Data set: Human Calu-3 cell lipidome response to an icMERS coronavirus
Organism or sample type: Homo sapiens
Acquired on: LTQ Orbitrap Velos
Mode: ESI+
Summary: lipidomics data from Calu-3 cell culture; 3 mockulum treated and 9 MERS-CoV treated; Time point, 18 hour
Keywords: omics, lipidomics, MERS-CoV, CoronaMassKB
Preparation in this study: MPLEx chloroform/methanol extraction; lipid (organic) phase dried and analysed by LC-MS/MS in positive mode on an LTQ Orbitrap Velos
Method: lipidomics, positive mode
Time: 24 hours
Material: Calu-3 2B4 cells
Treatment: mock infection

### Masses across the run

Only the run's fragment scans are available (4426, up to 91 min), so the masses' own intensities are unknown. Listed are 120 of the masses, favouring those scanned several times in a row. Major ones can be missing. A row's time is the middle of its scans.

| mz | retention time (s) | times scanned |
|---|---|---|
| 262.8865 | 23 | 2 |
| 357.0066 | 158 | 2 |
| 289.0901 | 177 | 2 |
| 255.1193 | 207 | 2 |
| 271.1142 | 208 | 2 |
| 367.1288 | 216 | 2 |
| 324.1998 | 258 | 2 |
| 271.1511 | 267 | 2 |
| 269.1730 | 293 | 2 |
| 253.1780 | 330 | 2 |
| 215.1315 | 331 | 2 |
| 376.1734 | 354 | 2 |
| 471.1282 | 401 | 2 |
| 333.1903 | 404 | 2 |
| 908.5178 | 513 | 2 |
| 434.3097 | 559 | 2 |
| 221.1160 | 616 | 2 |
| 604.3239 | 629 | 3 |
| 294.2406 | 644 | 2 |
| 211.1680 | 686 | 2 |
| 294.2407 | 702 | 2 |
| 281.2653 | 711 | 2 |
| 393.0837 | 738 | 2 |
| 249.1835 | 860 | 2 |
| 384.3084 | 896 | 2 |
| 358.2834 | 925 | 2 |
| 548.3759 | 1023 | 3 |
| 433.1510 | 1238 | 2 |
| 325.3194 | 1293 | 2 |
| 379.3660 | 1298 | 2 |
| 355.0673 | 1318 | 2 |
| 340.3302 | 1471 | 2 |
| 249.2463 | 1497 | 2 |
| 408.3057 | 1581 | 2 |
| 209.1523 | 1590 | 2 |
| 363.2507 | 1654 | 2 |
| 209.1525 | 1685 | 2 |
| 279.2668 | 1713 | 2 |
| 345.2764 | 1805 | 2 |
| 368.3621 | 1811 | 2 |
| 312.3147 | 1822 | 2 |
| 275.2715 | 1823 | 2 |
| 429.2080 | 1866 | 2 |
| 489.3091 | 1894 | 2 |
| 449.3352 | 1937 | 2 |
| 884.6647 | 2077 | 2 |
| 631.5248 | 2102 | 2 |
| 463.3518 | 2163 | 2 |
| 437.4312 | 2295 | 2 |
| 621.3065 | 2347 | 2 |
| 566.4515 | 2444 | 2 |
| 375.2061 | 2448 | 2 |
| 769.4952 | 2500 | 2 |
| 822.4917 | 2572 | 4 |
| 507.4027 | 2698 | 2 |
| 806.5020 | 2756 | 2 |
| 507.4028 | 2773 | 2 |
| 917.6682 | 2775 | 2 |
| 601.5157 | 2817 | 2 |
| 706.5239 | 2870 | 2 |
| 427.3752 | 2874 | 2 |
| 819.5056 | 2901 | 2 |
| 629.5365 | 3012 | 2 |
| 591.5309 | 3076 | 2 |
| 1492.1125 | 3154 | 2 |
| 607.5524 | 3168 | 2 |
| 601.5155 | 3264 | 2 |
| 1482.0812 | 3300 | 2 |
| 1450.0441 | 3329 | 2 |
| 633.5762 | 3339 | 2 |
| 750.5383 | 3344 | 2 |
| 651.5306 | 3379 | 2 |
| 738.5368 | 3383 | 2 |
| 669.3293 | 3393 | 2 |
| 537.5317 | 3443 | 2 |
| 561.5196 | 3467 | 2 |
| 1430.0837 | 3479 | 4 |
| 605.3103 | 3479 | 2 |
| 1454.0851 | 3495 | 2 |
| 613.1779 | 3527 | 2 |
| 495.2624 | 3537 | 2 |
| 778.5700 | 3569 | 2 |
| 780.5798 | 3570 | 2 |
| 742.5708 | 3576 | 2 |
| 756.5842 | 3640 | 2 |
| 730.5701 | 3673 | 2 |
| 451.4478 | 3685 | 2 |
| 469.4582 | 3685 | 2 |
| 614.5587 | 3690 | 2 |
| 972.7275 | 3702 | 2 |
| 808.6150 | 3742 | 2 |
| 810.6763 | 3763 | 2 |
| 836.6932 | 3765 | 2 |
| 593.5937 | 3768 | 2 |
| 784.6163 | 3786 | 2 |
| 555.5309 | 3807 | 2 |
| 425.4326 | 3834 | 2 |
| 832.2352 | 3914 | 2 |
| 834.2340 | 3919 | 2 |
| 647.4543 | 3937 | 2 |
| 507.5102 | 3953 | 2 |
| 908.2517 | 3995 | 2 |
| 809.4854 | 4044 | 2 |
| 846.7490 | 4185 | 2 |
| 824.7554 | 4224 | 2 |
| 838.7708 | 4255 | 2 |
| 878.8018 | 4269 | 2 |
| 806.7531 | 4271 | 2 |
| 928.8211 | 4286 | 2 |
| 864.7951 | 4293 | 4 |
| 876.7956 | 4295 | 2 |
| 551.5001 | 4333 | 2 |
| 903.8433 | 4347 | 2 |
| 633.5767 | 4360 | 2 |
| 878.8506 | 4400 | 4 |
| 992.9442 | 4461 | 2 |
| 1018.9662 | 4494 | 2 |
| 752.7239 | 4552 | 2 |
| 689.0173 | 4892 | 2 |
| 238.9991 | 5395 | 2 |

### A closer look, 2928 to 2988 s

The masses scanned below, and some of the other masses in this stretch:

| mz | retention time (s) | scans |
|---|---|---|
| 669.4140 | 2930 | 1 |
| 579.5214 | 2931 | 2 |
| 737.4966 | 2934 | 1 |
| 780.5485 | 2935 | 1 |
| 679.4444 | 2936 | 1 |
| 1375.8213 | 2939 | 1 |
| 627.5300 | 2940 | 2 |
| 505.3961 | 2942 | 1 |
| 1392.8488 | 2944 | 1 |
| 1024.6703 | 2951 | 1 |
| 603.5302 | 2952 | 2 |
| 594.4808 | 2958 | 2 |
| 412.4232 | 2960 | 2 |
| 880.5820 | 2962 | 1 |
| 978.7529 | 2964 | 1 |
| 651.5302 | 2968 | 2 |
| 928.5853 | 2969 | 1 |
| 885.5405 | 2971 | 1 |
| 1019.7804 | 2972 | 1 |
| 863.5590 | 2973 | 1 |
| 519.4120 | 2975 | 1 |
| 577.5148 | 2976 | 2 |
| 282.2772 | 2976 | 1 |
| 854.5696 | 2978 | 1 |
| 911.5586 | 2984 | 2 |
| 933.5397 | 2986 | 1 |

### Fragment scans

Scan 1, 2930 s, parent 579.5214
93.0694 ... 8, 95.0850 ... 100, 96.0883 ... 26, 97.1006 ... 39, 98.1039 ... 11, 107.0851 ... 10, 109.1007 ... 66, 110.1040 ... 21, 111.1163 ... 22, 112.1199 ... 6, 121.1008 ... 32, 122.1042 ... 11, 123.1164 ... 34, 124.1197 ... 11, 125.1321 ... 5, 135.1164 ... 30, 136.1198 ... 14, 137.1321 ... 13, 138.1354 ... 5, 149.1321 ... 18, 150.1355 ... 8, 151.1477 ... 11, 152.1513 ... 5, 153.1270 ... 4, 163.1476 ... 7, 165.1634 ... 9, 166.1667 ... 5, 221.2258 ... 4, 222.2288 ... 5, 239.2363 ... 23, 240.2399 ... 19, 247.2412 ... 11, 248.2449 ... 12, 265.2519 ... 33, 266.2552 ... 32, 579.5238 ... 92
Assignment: Formula candidates: C39H67N2O+, score 0.11. Small ions: 123.1164 C9H15+, 121.1008 C9H13+, 109.1007 C8H13+, 97.1006 C7H13+, 95.0850 C7H11+.

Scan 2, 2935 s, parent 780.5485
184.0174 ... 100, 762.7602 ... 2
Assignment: Best ion formula, uncertain: C44H79NO8P+. A better scan would help confirm this.

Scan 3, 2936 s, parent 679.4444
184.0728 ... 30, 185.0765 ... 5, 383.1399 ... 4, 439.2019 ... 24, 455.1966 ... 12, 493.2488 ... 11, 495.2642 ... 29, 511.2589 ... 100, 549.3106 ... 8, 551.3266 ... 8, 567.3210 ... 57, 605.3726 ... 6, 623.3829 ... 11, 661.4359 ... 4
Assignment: Best ion formula, uncertain: C42H64O5P+. Estimated probability 0.53.
Chance of each structure for C42H63O5P [M+H]+:
  0.14 CC(C)(C)c1ccc(OP(=O)(Oc2ccc(C(C)(C)C)cc2C(C)(C)C)Oc2ccc(C(C)(C)CO)cc2C(C)(C)C)c(C(C)(C)C)c1 (in silico)
  0.86 none of these

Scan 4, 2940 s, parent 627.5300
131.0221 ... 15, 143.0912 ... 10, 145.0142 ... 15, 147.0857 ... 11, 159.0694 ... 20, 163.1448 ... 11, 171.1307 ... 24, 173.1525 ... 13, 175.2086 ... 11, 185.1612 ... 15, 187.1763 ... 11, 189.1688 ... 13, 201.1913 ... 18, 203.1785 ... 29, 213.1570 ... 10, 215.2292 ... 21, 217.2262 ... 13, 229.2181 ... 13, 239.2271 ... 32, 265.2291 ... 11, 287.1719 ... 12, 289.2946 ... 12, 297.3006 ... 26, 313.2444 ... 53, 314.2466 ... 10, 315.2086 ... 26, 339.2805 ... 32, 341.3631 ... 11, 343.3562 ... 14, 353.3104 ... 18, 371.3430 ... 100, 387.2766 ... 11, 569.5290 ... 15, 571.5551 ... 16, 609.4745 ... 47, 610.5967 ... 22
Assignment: Ion formula C41H71O4+; adduct and structure open. A better scan would help confirm this. Much of the strong signal is not assigned to this ion.

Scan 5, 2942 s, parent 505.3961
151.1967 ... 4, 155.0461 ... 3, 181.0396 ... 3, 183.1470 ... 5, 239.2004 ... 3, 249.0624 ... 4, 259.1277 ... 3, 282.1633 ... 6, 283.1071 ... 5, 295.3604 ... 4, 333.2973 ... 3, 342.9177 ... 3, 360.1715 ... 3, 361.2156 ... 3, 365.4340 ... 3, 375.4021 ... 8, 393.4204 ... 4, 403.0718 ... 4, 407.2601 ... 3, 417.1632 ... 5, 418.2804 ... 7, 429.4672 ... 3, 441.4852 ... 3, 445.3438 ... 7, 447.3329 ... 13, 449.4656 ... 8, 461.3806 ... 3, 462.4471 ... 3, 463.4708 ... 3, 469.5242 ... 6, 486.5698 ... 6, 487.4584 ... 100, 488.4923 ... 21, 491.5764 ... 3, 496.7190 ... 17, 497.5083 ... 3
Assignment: Likely siloxane background ion. A better scan would help confirm this. Estimated probability 0.93.

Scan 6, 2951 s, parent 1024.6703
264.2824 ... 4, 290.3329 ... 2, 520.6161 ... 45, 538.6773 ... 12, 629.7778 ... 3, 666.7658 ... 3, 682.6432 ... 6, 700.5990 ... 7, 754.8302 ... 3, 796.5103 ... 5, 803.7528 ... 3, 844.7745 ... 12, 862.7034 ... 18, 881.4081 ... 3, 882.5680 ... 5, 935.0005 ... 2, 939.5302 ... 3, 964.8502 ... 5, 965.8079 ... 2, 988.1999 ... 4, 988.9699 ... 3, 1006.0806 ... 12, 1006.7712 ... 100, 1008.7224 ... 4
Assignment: Best ion formula, uncertain: C52H98NO18+. A better scan would help confirm this. Much of the strong signal is not assigned to this ion.

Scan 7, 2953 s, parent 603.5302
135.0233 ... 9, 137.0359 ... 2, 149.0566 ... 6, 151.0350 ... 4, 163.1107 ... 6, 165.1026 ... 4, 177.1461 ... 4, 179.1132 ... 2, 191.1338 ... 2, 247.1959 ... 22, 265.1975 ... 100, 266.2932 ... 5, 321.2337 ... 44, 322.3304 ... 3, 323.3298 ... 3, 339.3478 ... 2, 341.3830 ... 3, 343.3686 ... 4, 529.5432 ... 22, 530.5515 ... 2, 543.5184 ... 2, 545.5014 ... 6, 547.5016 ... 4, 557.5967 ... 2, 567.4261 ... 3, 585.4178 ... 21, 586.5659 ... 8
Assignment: Best ion formula, uncertain: C39H71O4+.

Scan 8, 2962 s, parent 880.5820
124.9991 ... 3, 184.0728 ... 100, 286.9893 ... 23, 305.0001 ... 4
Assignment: Best ion formula, uncertain: C45H87NO13P+. This ion alone may not settle the call. Estimated probability 0.81.

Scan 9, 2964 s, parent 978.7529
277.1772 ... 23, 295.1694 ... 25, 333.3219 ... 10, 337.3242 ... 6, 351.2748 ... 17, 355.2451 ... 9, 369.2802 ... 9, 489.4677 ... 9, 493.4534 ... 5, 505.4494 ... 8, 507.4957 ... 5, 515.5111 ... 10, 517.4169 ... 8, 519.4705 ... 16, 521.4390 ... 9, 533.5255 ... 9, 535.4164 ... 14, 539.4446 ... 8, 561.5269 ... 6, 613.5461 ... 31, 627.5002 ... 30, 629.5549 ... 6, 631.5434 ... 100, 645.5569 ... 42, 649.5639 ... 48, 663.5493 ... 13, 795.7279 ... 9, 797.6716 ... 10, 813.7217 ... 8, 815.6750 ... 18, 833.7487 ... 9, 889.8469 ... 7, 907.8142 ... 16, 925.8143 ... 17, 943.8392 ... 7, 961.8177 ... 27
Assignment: Best ion formula, uncertain: C57H104NO11+. A better scan would help confirm this.

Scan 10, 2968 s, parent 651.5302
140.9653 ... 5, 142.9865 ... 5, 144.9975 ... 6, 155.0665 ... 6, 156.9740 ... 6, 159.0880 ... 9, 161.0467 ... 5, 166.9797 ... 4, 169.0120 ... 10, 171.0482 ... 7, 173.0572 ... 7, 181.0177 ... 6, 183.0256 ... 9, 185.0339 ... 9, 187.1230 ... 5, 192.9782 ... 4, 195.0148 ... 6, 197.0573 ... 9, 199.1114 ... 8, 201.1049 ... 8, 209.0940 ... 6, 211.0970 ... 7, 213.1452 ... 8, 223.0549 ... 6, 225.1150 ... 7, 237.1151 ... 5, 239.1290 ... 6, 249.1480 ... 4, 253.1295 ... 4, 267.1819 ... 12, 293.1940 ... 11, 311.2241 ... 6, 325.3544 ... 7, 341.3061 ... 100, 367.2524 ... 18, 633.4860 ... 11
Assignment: Ion formula C43H71O4+; adduct and structure open. A better scan would help confirm this.

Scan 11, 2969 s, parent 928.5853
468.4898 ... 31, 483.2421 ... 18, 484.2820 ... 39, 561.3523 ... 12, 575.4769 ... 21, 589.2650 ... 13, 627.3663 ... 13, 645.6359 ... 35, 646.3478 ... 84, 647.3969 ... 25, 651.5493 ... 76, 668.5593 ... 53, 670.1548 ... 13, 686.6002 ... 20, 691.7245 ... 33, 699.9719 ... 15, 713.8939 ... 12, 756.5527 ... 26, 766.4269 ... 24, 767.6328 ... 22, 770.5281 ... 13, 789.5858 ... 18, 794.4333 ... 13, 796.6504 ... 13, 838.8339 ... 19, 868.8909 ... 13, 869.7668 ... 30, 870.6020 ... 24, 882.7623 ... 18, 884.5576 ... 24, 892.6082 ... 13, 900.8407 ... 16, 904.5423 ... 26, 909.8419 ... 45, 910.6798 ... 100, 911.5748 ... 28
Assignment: Peaks explained: 756.5527 C42H79NO8P+, 651.5493 C47H71O+. Best ion formula, uncertain: C49H87NO13P+.

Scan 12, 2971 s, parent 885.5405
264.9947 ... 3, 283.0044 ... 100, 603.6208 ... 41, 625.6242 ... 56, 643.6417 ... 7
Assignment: Ion C45H83NaO13P+, likely [M+Na]+ of C45H83O13P; structure open. A better scan would help confirm this. Estimated probability 0.73.

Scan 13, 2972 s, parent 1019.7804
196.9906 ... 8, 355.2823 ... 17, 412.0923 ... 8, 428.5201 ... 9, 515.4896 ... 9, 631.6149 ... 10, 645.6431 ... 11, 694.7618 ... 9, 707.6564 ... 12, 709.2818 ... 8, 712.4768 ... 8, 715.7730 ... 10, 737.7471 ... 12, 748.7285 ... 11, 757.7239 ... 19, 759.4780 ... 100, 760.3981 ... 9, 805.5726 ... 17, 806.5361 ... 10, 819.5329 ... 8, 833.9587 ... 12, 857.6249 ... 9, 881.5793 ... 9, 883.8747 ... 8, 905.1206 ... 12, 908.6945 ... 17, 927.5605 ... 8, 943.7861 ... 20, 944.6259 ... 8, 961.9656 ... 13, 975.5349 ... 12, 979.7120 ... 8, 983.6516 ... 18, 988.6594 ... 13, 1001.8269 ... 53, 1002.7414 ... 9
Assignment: Best ion formula, uncertain: C59H107N2O11+. This ion alone may not settle the call.

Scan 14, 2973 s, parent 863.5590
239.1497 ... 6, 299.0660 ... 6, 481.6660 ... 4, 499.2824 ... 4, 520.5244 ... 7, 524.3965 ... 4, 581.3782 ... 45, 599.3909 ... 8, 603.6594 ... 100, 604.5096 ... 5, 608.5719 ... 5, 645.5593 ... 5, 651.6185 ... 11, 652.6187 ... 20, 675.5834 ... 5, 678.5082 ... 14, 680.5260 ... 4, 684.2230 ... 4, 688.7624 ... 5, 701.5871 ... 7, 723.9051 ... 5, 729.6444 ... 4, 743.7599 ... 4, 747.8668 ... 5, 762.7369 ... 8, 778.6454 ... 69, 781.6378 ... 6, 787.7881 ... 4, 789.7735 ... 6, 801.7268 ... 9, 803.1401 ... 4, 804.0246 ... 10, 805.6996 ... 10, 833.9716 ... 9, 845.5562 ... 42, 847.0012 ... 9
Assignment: Comes out with scan 12, and together they fit one molecule, C45H83O13P, as [M+Na]+ there and [M+H]+ here. So this ion is probably C45H84O13P+.

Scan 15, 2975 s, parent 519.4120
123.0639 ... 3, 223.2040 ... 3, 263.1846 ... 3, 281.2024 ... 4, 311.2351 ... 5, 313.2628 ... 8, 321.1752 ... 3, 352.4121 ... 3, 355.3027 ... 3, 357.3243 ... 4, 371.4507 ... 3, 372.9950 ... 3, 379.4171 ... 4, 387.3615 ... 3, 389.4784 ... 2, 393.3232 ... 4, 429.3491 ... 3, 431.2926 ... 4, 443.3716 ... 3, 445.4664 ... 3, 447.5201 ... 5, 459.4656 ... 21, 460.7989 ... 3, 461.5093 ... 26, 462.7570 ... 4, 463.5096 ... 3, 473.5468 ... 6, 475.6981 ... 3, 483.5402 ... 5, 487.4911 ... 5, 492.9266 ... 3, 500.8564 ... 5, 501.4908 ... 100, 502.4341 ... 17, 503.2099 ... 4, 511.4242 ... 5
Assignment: Best ion formula, uncertain: C31H55N2O4+. A better scan would help confirm this.

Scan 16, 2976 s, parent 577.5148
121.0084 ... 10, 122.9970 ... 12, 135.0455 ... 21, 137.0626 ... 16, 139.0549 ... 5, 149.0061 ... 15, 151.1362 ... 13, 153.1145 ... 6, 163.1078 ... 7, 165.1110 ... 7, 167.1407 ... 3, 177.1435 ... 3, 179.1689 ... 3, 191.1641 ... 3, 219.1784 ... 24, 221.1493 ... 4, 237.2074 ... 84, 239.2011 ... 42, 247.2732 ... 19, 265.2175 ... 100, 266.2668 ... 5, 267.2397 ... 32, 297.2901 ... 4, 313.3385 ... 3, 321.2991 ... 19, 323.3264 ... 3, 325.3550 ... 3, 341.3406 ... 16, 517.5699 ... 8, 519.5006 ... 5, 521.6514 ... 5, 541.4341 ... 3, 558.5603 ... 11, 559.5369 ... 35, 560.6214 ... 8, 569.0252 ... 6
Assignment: Assigned ions: 341.3406 C22H45O2+, 165.1110 C7H17O4+. Best ion formula, uncertain: C37H69O4+.

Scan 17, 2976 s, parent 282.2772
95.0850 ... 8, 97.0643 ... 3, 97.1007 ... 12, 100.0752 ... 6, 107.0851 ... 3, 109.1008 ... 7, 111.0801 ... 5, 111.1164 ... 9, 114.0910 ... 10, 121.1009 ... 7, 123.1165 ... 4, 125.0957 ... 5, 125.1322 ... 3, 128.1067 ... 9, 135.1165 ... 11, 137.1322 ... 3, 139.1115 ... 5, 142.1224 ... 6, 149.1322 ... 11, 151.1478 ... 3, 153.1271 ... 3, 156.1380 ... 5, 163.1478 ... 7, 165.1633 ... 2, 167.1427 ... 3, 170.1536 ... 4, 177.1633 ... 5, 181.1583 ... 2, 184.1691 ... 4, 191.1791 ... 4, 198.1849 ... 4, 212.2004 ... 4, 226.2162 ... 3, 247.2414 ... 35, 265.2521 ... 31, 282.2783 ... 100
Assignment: Assigned ions: 265.2521 C18H33O+, 247.2414 C18H31+, 97.1007 C7H13+. Tentatively the lipid FA 18:1 amide (C18H35NO, [M+H]+). Estimated probability 0.61.

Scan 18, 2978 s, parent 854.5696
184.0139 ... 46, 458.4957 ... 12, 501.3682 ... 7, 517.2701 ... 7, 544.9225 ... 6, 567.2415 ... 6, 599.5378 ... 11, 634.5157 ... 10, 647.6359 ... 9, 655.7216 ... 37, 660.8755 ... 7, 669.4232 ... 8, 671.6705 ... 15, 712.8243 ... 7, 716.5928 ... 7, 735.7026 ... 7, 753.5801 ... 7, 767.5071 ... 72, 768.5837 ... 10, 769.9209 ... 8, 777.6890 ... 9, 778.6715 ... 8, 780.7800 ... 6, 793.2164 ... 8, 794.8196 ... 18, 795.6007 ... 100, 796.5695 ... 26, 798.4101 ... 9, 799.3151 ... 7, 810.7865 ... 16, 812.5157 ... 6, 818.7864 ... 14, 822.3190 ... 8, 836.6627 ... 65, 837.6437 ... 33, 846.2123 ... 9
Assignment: Assigned ions: 796.5695 C41H83NO11P+, 634.5157 C35H73NO6P+, 599.5378 C40H71O3+, 501.3682 C28H54O5P+. Best ion formula, uncertain: C43H85NO13P+.

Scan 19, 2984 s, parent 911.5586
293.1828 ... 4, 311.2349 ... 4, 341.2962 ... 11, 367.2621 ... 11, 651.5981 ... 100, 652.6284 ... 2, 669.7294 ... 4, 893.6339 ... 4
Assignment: Ion C49H84O13P+, likely [M+H]+ of C49H83O13P; structure open. Estimated probability 0.87. Class: Glycerophospholipids. A better scan would help confirm this.

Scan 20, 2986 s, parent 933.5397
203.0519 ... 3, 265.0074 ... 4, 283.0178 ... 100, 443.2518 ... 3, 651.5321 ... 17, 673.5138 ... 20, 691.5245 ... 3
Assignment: Appears at about the same time as scan 19, and the two masses fit one molecule, C49H83O13P, as [M+H]+ there and [M+Na]+ here. [M+Na]+ of PI 40:6, C49H83O13P. Estimated probability 0.98.

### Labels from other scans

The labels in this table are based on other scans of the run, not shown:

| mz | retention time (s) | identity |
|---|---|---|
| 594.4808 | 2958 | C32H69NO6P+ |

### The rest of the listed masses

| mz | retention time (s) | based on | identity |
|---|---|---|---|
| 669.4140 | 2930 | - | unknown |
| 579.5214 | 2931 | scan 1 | unknown |
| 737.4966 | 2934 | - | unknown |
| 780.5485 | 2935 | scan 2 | tentatively C44H79NO8P+ |
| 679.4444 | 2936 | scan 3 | tentatively C42H64O5P+ |
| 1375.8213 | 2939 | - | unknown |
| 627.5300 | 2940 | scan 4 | probably C41H71O4+ (the spectrum may be mixed) |
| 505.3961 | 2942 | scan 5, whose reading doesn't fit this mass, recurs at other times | unknown (perhaps background, or a peak's tail) |
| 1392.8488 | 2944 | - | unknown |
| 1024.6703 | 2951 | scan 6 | tentatively C52H98NO18+ (the spectrum may be mixed) |
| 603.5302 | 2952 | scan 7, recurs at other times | tentatively C39H71O4+ (perhaps background, or a peak's tail) |
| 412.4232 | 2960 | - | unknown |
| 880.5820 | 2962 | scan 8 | tentatively C45H87NO13P+ |
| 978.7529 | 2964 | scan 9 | tentatively C57H104NO11+ |
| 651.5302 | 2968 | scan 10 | probably C43H71O4+ |
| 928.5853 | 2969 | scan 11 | tentatively C49H87NO13P+ |
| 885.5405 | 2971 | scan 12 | probably C45H83O13P [M+Na]+ |
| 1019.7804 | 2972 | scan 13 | tentatively C59H107N2O11+ |
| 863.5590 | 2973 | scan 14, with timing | probably [M+H]+ of the molecule that gives 885.5405 (C45H83O13P) |
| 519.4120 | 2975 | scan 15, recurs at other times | tentatively C31H55N2O4+ (perhaps background, or a peak's tail) |
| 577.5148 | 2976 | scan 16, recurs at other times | tentatively C37H69O4+ (perhaps background, or a peak's tail) |
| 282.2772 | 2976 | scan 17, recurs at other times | tentatively FA 18:1 amide, C18H35NO [M+H]+, usually a lab contaminant (perhaps background, or a peak's tail) |
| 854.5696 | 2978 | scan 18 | tentatively C43H85NO13P+ |
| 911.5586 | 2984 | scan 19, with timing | probably [M+H]+ of the molecule that gives 933.5397 (PI 40:6) |
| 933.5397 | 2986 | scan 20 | PI 40:6, C49H83O13P [M+Na]+ |

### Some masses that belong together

- At 2971 s, 2 masses probably come from one molecule, C45H83O13P: 885.5405 [M+Na]+ and 863.5590 [M+H]+.
- At 2986 s, 2 masses probably come from one molecule, PI 40:6 (C49H83O13P): 933.5397 [M+Na]+ and 911.5586 [M+H]+.